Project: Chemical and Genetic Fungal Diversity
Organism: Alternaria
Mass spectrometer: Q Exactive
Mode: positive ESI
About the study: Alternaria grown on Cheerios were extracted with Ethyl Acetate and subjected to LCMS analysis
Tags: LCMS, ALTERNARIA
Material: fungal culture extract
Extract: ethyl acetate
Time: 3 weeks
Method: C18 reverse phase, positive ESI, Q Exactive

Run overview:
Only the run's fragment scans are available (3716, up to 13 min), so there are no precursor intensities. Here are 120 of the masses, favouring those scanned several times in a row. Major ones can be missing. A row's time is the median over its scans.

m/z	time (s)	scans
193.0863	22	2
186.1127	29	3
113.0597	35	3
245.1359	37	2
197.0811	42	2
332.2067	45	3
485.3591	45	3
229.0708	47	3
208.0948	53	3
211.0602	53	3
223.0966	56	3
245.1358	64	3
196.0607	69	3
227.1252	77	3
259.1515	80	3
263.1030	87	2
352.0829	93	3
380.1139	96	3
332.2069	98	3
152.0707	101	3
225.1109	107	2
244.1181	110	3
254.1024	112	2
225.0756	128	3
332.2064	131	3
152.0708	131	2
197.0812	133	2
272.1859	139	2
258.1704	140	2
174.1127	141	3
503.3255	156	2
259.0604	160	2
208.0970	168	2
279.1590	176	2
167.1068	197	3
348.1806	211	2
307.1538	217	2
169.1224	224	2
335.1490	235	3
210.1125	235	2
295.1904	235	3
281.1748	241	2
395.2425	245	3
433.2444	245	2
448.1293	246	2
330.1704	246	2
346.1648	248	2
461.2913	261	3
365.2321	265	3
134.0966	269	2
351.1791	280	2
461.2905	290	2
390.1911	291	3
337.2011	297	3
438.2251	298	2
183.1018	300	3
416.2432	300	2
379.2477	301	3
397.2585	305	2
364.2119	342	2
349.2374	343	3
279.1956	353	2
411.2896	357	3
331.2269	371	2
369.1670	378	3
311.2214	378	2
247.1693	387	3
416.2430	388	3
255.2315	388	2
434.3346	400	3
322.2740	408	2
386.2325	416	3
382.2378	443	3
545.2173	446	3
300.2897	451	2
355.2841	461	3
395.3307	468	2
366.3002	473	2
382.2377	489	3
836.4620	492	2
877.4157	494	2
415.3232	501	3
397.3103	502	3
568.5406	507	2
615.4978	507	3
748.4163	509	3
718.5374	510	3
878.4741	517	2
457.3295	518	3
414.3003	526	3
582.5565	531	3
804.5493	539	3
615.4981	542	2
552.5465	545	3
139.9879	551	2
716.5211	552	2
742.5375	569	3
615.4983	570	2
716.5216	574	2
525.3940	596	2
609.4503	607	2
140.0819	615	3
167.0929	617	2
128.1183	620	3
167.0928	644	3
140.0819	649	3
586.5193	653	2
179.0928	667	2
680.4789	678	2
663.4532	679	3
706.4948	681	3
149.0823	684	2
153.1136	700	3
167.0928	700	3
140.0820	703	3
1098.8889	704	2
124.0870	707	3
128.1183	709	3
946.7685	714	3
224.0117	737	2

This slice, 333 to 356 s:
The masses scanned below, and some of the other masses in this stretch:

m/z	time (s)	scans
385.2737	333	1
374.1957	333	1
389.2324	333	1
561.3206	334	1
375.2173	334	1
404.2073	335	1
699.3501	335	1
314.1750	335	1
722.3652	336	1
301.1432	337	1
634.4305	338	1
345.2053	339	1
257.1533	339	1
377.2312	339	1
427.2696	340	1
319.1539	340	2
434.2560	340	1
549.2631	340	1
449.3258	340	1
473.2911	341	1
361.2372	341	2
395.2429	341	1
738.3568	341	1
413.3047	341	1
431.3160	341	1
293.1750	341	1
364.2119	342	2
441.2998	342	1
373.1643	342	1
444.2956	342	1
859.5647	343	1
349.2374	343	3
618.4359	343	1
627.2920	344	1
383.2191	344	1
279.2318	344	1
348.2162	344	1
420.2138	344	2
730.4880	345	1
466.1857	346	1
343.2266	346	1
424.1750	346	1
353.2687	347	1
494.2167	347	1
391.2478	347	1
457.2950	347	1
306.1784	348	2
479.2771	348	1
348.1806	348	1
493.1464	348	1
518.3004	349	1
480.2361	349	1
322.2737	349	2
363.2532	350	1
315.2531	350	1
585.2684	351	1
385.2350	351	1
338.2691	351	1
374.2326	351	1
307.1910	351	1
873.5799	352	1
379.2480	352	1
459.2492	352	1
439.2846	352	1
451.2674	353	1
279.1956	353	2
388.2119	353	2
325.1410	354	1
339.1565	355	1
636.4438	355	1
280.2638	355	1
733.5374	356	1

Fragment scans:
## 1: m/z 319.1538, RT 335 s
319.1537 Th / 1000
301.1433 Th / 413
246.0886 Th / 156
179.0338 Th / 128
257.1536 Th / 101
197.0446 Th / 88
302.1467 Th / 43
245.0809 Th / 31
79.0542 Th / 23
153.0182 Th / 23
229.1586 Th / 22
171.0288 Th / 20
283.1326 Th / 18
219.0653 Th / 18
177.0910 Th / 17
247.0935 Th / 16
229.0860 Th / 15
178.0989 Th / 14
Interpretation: Ion formula C18H23O5+; adduct and structure open. (p = 0.99).
Peak formulas, by exact mass: 319.1537 precursor; 301.1433 C18H21O4+ loss of H2O; 283.1326 C18H19O3+ loss of 2 H2O; 257.1536 C17H21O2+ loss of CH2O3; 246.0886 C14H14O4+•; 245.0809 C14H13O4+ loss of C4H10O; 229.1586 C16H21O+ loss of C2H2O4; 219.0653 C12H11O4+; 197.0446 C9H9O5+; 179.0338 C9H7O4+; 177.0910 C11H13O2+; 171.0288 C7H7O5+; 153.0182 C7H5O4+; 79.0542 C6H7+

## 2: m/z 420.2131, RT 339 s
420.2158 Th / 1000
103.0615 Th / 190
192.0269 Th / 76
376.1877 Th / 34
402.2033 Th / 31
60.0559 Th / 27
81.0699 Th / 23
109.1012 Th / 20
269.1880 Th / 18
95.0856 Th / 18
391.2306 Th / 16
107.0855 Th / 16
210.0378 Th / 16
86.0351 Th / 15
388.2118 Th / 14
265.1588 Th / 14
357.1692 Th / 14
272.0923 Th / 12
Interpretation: Ion formula probably C24H31NNaO4+. A better scan would help confirm this.

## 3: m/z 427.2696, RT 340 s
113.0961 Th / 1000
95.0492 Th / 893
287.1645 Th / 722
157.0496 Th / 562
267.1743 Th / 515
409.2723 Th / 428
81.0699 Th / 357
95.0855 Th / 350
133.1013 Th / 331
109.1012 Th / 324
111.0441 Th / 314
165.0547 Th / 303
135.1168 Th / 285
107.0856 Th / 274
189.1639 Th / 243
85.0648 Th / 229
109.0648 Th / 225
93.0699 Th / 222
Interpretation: Ranked ion formulas (unconfirmed): C23H39O7+, score 0.37. By mass alone: 157.0496 C7H9O4+, 135.1168 C10H15+, 113.0961 C7H13O+, 111.0441 C6H7O2+, 109.1012 C8H13+, 109.0648 C7H9O+, 107.0856 C8H11+, 95.0855 C7H11+, 95.0492 C6H7O+, 93.0699 C7H9+, 85.0648 C5H9O+, 81.0699 C6H9+.

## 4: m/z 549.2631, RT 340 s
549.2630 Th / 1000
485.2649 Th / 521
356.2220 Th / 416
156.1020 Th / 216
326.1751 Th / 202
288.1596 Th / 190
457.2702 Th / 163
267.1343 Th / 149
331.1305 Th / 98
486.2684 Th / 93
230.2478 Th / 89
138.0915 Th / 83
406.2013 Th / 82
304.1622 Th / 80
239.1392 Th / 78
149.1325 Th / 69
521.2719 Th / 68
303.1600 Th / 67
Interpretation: Ranked ion formulas (unconfirmed): C28H41N2O7S+, score 0.78. If right, neutral C28H40N2O7S, [M+H]+. If C28H41N2O7S+: assigned product ions: 485.2649 C27H37N2O6+, 457.2702 C26H37N2O5+, 406.2013 C25H28NO4+, 356.2220 C22H30NO3+, 326.1751 C20H24NO3+, 303.1600 C18H23O4+, 288.1596 C17H22NO3+, 267.1343 C13H19N2O4+, 239.1392 C12H19N2O3+, 230.2478 C14H32NO+, 156.1020 C8H14NO2+, 149.1325 C11H17+, 138.0915 C8H12NO+.

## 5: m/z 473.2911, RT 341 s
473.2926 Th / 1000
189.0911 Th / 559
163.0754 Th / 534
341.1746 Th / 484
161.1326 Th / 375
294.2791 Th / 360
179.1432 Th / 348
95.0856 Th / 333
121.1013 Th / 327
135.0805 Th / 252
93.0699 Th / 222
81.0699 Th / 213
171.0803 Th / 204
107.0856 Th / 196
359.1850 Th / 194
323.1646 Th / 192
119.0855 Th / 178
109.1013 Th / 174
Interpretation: Ion formula C28H41O6+; adduct and structure open. (p = 1.00).
Peak formulas, by exact mass: 473.2926 precursor; 359.1850 C21H27O5+; 341.1746 C21H25O4+; 189.0911 C12H13O2+; 179.1432 C12H19O+; 171.0803 C12H11O+; 163.0754 C10H11O2+; 161.1326 C12H17+; 135.0805 C9H11O+; 119.0855 C9H11+; 109.1013 C8H13+; 107.0856 C8H11+; 95.0856 C7H11+; 93.0699 C7H9+; 81.0699 C6H9+
Structure candidates for C28H40O6 [M+H]+, most likely first: Cochlioquinone b, CCC(C)C(=O)C(C)C1=CC(=O)C2=C(OC3(C)CCC4OC(C(C)(C)O)CCC4(C)C3C2)C1=O, p=13%; CC1=CC(C)CCC2OC(C3=C(O)C(=O)C=C4OC(O)(C=C43)C(C)CC(C)C1)C(C)C(O)C2C, p=5%; other, p=82%

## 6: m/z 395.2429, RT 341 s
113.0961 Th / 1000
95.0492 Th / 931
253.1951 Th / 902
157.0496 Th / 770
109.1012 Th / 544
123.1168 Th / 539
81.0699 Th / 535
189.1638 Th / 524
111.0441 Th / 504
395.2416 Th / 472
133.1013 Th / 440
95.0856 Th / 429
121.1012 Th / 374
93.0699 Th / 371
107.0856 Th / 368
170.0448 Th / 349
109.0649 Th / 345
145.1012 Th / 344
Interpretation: Ion formula C22H35O6+; adduct and structure open. (p = 0.99).
Peak formulas, by exact mass: 395.2416 precursor; 253.1951 C19H25+; 189.1638 C14H21+; 157.0496 C7H9O4+; 145.1012 C11H13+; 123.1168 C9H15+; 113.0961 C7H13O+; 111.0441 C6H7O2+; 109.1012 C8H13+; 109.0649 C7H9O+; 107.0856 C8H11+; 95.0856 C7H11+; 95.0492 C6H7O+; 93.0699 C7H9+; 81.0699 C6H9+

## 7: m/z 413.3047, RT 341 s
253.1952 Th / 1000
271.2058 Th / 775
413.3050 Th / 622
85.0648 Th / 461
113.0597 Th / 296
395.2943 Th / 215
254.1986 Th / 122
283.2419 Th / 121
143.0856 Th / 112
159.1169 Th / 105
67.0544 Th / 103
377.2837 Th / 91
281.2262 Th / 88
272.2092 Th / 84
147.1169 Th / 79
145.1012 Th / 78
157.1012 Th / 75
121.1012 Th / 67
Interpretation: Ion formula C27H41O3+; adduct and structure open. (p = 0.99). Class: Steroids and steroid derivatives.
Peak formulas, by exact mass: 413.3050 precursor; 395.2943 C27H39O2+ loss of H2O; 377.2837 C27H37O+ loss of 2 H2O; 283.2419 C21H31+; 281.2262 C21H29+; 271.2058 C19H27O+; 253.1952 C19H25+; 159.1169 C12H15+; 157.1012 C12H13+; 145.1012 C11H13+; 143.0856 C11H11+; 113.0597 C6H9O2+; 85.0648 C5H9O+; 67.0544 C5H7+

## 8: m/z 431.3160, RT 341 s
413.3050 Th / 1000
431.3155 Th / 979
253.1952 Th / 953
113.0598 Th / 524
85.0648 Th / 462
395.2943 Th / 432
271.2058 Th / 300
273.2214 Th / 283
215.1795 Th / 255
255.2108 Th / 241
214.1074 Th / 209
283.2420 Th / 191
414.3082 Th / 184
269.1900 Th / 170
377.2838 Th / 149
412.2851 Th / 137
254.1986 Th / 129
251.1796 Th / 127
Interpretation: Ion formula probably C27H43O4+. (p = 0.81). Class: Steroids and steroid derivatives.
Peak formulas, by exact mass: 431.3155 precursor; 413.3050 C27H41O3+ loss of H2O; 395.2943 C27H39O2+ loss of 2 H2O; 377.2838 C27H37O+ loss of 3 H2O; 283.2420 C21H31+; 273.2214 C19H29O+; 271.2058 C19H27O+; 269.1900 C19H25O+; 255.2108 C19H27+; 253.1952 C19H25+; 215.1795 C16H23+; 113.0598 C6H9O2+; 85.0648 C5H9O+

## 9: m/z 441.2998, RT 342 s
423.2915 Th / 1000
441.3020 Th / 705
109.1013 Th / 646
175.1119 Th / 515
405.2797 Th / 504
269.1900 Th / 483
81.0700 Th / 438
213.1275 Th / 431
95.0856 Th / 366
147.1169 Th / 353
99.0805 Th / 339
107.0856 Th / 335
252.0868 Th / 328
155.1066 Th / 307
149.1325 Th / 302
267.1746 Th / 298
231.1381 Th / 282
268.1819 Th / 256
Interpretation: Ion formula C28H41O4+; adduct and structure open. (p = 0.99). Class: Steroids and steroid derivatives.
Peak formulas, by exact mass: 441.3020 precursor; 405.2797 C28H37O2+ loss of 2 H2O; 269.1900 C19H25O+; 268.1819 C19H24O+•; 267.1746 C19H23O+; 231.1381 C15H19O2+; 213.1275 C15H17O+; 175.1119 C12H15O+; 155.1066 C9H15O2+; 149.1325 C11H17+; 109.1013 C8H13+; 107.0856 C8H11+; 99.0805 C6H11O+; 95.0856 C7H11+; 81.0700 C6H9+

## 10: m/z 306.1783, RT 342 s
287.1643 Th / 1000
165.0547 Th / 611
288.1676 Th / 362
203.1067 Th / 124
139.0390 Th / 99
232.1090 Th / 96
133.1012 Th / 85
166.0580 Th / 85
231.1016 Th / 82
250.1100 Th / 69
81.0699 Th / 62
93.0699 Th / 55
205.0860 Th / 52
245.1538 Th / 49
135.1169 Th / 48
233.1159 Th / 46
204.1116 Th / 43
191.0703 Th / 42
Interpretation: By mass alone: 139.0390 C7H7O3+, 93.0699 C7H9+, 81.0699 C6H9+.

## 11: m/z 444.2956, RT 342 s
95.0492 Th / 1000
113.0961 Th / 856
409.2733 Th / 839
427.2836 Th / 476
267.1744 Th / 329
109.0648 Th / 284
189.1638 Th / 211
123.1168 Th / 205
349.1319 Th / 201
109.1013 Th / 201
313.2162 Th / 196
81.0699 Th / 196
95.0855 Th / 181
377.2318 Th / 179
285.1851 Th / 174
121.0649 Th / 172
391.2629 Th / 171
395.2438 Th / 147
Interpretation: By mass alone: 123.1168 C9H15+, 121.0649 C8H9O+, 113.0961 C7H13O+, 109.1013 C8H13+, 109.0648 C7H9O+, 95.0855 C7H11+, 95.0492 C6H7O+, 81.0699 C6H9+.

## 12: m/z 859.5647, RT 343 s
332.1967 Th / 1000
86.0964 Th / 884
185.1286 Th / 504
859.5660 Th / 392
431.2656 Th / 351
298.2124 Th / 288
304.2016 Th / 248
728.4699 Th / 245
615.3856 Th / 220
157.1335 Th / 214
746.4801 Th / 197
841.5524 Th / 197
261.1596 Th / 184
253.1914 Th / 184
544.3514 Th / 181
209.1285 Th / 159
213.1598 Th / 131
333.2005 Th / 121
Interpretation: By mass alone: 157.1335 C8H17N2O+, 86.0964 C5H12N+. Often a marker: 86.0964 (leucine or isoleucine immonium); isomers are possible.

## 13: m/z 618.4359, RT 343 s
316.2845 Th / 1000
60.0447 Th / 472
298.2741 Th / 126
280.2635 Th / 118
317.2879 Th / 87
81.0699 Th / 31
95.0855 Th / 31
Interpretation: Ranked ion formulas (unconfirmed): C36H60NO7+, score 0.84. If C36H60NO7+: peaks explained: 316.2845 C18H38NO3+, 298.2741 C18H36NO2+, 280.2635 C18H34NO+.

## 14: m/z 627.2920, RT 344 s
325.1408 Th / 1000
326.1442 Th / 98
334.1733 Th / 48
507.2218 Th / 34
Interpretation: Likely formula C18H22O4 ([2M+Na]+, ion C36H44NaO8+). This ion alone may not settle the call. (p = 0.81).
Peak formulas, by exact mass: 325.1408 C18H22NaO4+

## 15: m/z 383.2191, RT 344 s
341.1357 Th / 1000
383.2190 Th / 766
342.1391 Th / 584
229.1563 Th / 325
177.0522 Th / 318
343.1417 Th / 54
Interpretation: Likely formula C22H32O4 ([M+Na]+, ion C22H32NaO4+). Some main peaks are unassigned, so the spectrum may be mixed.

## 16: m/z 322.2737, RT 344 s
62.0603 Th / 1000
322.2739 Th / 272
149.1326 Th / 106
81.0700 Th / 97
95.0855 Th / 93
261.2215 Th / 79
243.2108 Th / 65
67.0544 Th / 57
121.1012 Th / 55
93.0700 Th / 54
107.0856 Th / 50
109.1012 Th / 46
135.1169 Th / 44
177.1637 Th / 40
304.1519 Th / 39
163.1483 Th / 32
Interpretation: A weak lead: NAE 18:3, C20H35NO2, [M+H]+. (p = 0.97).
Peak formulas, by exact mass: 322.2739 precursor; 261.2215 C18H29O+ loss of C2H7NO; 243.2108 C18H27+; 149.1326 C11H17+; 135.1169 C10H15+; 109.1012 C8H13+; 107.0856 C8H11+; 95.0855 C7H11+; 93.0700 C7H9+; 81.0700 C6H9+; 67.0544 C5H7+; 62.0603 C2H8NO+

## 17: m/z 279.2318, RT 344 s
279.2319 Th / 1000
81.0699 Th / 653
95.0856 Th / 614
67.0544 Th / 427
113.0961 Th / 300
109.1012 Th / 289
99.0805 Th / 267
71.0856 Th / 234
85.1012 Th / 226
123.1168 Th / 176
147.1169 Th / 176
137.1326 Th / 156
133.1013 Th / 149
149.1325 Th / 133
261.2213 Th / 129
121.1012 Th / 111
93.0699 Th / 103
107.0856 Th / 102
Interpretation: Ion formula C18H31O2+; adduct and structure open. (p = 1.00). Class: Fatty Acyls.
Peak formulas, by exact mass: 279.2319 precursor; 261.2213 C18H29O+ loss of H2O; 149.1325 C11H17+; 137.1326 C10H17+; 123.1168 C9H15+; 113.0961 C7H13O+; 109.1012 C8H13+; 107.0856 C8H11+; 99.0805 C6H11O+; 95.0856 C7H11+; 93.0699 C7H9+; 85.1012 C6H13+; 81.0699 C6H9+; 71.0856 C5H11+; 67.0544 C5H7+

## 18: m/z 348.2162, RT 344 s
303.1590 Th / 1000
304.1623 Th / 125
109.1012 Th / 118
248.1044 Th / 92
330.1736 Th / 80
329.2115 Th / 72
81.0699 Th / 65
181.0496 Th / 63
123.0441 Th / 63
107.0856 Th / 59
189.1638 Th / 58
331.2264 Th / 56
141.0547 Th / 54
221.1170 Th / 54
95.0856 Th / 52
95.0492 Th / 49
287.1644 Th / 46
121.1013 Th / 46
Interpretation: Ion formula probably C20H30NO4+. (p = 0.59).
Peak formulas, by exact mass: 303.1590 C18H23O4+ loss of C2H7N; 287.1644 C18H23O3+ loss of C2H7NO; 221.1170 C13H17O3+; 189.1638 C14H21+; 181.0496 C9H9O4+; 141.0547 C7H9O3+; 123.0441 C7H7O2+; 109.1012 C8H13+; 107.0856 C8H11+; 95.0856 C7H11+; 95.0492 C6H7O+; 81.0699 C6H9+

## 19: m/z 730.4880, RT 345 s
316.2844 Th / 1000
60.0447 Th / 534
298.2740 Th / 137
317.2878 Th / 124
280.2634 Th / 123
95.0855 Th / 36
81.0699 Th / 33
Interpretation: Ranked ion formulas (unconfirmed): C42H68NO9+, score 0.54. If right, neutral C42H67NO9, [M+H]+. If C42H68NO9+: assigned ions: 316.2844 C18H38NO3+, 298.2740 C18H36NO2+, 280.2634 C18H34NO+, 60.0447 C2H6NO+.

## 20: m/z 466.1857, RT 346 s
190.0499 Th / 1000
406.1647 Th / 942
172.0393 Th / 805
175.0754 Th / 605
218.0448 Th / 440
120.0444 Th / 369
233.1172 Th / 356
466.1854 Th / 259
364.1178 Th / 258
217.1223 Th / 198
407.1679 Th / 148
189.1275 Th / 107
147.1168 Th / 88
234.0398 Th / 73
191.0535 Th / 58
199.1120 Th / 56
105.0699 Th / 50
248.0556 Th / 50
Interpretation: Likely formula C26H27NO7 ([M+H]+, ion C26H28NO7+). (p = 0.80).
Peak formulas, by exact mass: 466.1854 precursor; 406.1647 C24H24NO5+ loss of C2H4O2; 364.1178 C21H18NO5+; 248.0556 C12H10NO5+; 234.0398 C11H8NO5+; 233.1172 C14H17O3+; 218.0448 C11H8NO4+; 217.1223 C14H17O2+; 199.1120 C14H15O+; 190.0499 C10H8NO3+; 189.1275 C13H17O+; 175.0754 C11H11O2+; 172.0393 C10H6NO2+; 120.0444 C7H6NO+; 105.0699 C8H9+

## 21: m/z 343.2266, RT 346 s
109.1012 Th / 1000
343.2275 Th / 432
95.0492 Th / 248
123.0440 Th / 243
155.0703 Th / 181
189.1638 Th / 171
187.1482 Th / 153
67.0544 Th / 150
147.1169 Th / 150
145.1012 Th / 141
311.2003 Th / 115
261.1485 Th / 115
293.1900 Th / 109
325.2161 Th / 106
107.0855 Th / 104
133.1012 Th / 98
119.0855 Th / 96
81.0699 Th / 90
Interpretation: Ion formula C22H31O3+; adduct and structure open. (p = 1.00). Class: Prenol lipids.
Peak formulas, by exact mass: 343.2275 precursor; 325.2161 C22H29O2+ loss of H2O; 311.2003 C21H27O2+ loss of CH4O; 293.1900 C21H25O+; 261.1485 C16H21O3+ loss of C6H10; 189.1638 C14H21+; 187.1482 C14H19+; 155.0703 C8H11O3+; 145.1012 C11H13+; 123.0440 C7H7O2+; 119.0855 C9H11+; 109.1012 C8H13+; 107.0855 C8H11+; 95.0492 C6H7O+; 81.0699 C6H9+; 67.0544 C5H7+

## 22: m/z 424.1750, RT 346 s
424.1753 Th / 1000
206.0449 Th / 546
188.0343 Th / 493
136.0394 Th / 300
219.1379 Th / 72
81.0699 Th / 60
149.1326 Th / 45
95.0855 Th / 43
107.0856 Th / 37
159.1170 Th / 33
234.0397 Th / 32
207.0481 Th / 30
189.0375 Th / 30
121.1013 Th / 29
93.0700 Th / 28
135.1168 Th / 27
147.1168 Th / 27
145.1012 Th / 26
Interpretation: Likely formula C24H25NO6 ([M+H]+, ion C24H26NO6+). (p = 0.77).
Peak formulas, by exact mass: 424.1753 precursor; 234.0397 C11H8NO5+; 219.1379 C14H19O2+; 206.0449 C10H8NO4+; 188.0343 C10H6NO3+; 159.1170 C12H15+; 149.1326 C11H17+; 145.1012 C11H13+; 136.0394 C7H6NO2+; 135.1168 C10H15+; 107.0856 C8H11+; 95.0855 C7H11+; 93.0700 C7H9+; 81.0699 C6H9+

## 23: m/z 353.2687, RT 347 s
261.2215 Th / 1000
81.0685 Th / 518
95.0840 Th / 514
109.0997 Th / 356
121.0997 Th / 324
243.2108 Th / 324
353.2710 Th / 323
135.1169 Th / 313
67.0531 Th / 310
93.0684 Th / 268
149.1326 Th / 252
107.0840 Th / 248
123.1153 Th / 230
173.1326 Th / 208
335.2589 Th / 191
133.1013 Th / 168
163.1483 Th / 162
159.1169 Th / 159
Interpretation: [M+H]+ of MG 18:3, C21H36O4. (p = 0.93).
Peak formulas, by exact mass: 353.2710 precursor; 335.2589 C21H35O3+ loss of H2O; 261.2215 C18H29O+ loss of C3H8O3; 243.2108 C18H27+; 173.1326 C13H17+; 163.1483 C12H19+; 159.1169 C12H15+; 149.1326 C11H17+; 135.1169 C10H15+

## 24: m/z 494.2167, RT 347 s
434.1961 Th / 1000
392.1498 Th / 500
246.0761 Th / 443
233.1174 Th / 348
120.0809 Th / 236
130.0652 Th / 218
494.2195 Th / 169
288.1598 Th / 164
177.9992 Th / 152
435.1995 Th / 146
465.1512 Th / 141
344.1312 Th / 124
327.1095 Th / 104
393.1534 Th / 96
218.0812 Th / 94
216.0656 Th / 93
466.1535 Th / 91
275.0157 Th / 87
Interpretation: Ion formula probably C28H32NO7+. (p = 0.65).
Peak formulas, by exact mass: 494.2195 precursor; 434.1961 C26H28NO5+ loss of C2H4O2; 392.1498 C23H22NO5+; 327.1095 C18H17NO5+•; 288.1598 C17H22NO3+; 246.0761 C13H12NO4+; 233.1174 C14H17O3+; 218.0812 C12H12NO3+; 216.0656 C12H10NO3+; 177.9992 C4H4NO7+; 130.0652 C9H8N+; 120.0809 C8H10N+

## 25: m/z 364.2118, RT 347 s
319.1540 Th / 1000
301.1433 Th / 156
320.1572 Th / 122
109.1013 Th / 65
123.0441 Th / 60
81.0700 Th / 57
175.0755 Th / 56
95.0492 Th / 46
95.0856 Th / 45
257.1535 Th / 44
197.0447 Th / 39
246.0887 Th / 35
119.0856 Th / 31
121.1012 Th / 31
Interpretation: Ion formula probably C20H30NO5+. (p = 0.63).
Peak formulas, by exact mass: 319.1540 C18H23O5+ loss of C2H7N; 301.1433 C18H21O4+; 257.1535 C17H21O2+; 175.0755 C11H11O2+; 123.0441 C7H7O2+; 109.1013 C8H13+; 95.0856 C7H11+; 95.0492 C6H7O+; 81.0700 C6H9+

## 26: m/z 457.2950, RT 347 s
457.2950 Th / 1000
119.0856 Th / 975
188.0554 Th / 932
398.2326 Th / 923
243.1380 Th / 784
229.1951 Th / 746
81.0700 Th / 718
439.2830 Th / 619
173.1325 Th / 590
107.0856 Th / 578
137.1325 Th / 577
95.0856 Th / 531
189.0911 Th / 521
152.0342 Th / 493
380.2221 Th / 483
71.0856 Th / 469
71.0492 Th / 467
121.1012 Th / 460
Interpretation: Ion formula probably C28H41O5+. (p = 0.77).
Peak formulas, by exact mass: 457.2950 precursor; 439.2830 C28H39O4+ loss of H2O; 243.1380 C16H19O2+; 229.1951 C17H25+; 189.0911 C12H13O2+; 173.1325 C13H17+; 137.1325 C10H17+; 119.0856 C9H11+; 107.0856 C8H11+; 95.0856 C7H11+; 81.0700 C6H9+; 71.0856 C5H11+; 71.0492 C4H7O+

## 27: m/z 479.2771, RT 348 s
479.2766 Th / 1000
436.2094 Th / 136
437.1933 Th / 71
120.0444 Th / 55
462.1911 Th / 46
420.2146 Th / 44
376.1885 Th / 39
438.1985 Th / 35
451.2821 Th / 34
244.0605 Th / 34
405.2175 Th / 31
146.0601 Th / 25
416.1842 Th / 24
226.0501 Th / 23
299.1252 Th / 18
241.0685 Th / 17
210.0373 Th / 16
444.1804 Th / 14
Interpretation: Ion formula C28H40NaO5+; adduct and structure open. This ion alone may not settle the call.

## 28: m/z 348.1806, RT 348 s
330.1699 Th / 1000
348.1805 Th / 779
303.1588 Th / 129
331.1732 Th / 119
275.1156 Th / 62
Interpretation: Likely formula C19H25NO5 ([M+H]+, ion C19H26NO5+). (p = 0.95).
Peak formulas, by exact mass: 348.1805 precursor; 330.1699 C19H24NO4+ loss of H2O; 303.1588 C18H23O4+ loss of CH3NO

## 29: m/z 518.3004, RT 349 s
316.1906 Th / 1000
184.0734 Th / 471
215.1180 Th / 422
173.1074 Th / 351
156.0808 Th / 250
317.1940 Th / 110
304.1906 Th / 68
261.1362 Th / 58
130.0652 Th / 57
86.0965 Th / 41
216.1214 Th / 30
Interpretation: By mass alone: 173.1074 C11H13N2+, 156.0808 C11H10N+, 130.0652 C9H8N+.

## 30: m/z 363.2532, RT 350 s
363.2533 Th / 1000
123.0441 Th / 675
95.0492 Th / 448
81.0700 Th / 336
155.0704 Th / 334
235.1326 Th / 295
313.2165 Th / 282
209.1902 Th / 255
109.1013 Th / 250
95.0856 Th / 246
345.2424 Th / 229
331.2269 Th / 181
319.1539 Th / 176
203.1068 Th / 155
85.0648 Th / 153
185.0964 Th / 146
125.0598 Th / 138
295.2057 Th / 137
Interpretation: Ion formula C22H35O4+; adduct and structure open. (p = 1.00). Class: Prenol lipids.
Peak formulas, by exact mass: 363.2533 precursor; 345.2424 C22H33O3+ loss of H2O; 331.2269 C21H31O3+ loss of CH4O; 313.2165 C21H29O2+; 295.2057 C21H27O+; 235.1326 C14H19O3+; 209.1902 C14H25O+; 203.1068 C13H15O2+; 185.0964 C13H13O+; 155.0704 C8H11O3+; 125.0598 C7H9O2+; 123.0441 C7H7O2+; 109.1013 C8H13+; 95.0856 C7H11+; 95.0492 C6H7O+; 85.0648 C5H9O+; 81.0700 C6H9+

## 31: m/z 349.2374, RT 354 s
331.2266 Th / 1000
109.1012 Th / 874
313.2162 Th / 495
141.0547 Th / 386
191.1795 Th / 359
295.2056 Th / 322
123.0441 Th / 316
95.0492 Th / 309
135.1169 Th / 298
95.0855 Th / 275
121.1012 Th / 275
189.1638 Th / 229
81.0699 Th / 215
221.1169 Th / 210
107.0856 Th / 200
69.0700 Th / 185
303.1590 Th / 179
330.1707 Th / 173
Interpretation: Ion formula C21H33O4+; adduct and structure open. (p = 1.00). Class: Prenol lipids.
Peak formulas, by exact mass: 331.2266 C21H31O3+ loss of H2O; 313.2162 C21H29O2+ loss of 2 H2O; 295.2056 C21H27O+ loss of 3 H2O; 221.1169 C13H17O3+; 191.1795 C14H23+; 189.1638 C14H21+; 141.0547 C7H9O3+; 135.1169 C10H15+; 123.0441 C7H7O2+; 109.1012 C8H13+; 107.0856 C8H11+; 95.0855 C7H11+; 95.0492 C6H7O+; 81.0699 C6H9+; 69.0700 C5H9+

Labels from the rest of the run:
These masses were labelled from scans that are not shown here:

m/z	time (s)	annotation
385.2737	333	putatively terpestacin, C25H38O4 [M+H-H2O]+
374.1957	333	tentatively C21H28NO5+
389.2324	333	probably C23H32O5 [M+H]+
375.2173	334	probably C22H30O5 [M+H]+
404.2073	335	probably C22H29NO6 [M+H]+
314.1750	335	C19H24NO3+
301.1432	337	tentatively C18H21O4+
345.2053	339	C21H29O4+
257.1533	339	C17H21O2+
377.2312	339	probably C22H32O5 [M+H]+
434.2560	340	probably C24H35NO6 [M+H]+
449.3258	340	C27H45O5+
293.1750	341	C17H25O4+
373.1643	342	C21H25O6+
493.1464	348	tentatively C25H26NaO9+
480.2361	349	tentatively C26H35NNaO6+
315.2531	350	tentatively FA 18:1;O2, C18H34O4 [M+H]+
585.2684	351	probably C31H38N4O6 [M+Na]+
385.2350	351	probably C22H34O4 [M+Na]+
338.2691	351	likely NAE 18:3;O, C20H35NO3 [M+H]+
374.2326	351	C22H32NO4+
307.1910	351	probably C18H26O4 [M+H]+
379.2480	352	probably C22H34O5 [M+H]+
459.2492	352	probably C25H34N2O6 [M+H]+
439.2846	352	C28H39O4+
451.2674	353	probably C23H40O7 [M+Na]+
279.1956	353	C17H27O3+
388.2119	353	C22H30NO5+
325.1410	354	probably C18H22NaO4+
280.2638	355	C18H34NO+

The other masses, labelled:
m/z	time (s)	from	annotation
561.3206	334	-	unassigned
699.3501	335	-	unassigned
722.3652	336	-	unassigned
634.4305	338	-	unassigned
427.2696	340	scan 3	unassigned
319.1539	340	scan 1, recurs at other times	C18H23O5+ (perhaps background, or a peak's tail)
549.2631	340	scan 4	unassigned
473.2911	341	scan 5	C28H41O6+
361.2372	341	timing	probably [M+H]+ of the molecule that gives 383.2191 (C22H32O4)
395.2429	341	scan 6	C22H35O6+
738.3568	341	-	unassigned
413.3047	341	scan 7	C27H41O3+
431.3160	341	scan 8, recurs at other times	tentatively C27H43O4+ (perhaps background, or a peak's tail)
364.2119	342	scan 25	tentatively C20H30NO5+
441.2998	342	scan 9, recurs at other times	C28H41O4+ (perhaps background, or a peak's tail)
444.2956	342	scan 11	unassigned
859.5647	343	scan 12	unassigned
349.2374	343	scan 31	C21H33O4+
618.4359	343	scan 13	unassigned
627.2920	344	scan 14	probably C18H22O4 [2M+Na]+
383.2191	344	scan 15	probably C22H32O4 [M+Na]+ (the spectrum may be mixed)
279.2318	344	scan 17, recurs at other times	C18H31O2+ (perhaps background, or a peak's tail)
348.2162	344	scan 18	tentatively C20H30NO4+
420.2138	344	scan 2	tentatively C24H31NNaO4+
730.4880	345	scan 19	unassigned
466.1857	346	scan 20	probably C26H27NO7 [M+H]+
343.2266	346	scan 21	C22H31O3+
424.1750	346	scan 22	probably C24H25NO6 [M+H]+
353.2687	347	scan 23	MG 18:3, C21H36O4 [M+H]+
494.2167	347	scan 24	tentatively C28H32NO7+
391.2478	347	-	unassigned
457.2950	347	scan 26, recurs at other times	tentatively C28H41O5+ (perhaps background, or a peak's tail)
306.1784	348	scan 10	unassigned
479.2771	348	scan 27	probably C28H40NaO5+
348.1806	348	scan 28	probably C19H25NO5 [M+H]+
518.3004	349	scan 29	unassigned
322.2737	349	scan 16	tentatively NAE 18:3, C20H35NO2 [M+H]+
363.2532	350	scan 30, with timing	probably [M+H]+ of the molecule that gives 385.2350 (C22H34O4)
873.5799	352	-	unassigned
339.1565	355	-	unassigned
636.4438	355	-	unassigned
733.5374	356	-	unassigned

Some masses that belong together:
- At 344 s, 2 masses probably come from one molecule, C22H32O4: 383.2191 [M+Na]+ and 361.2372 [M+H]+.
- At 351 s, 2 masses probably come from one molecule, C22H34O4: 385.2350 [M+Na]+ and 363.2532 [M+H]+.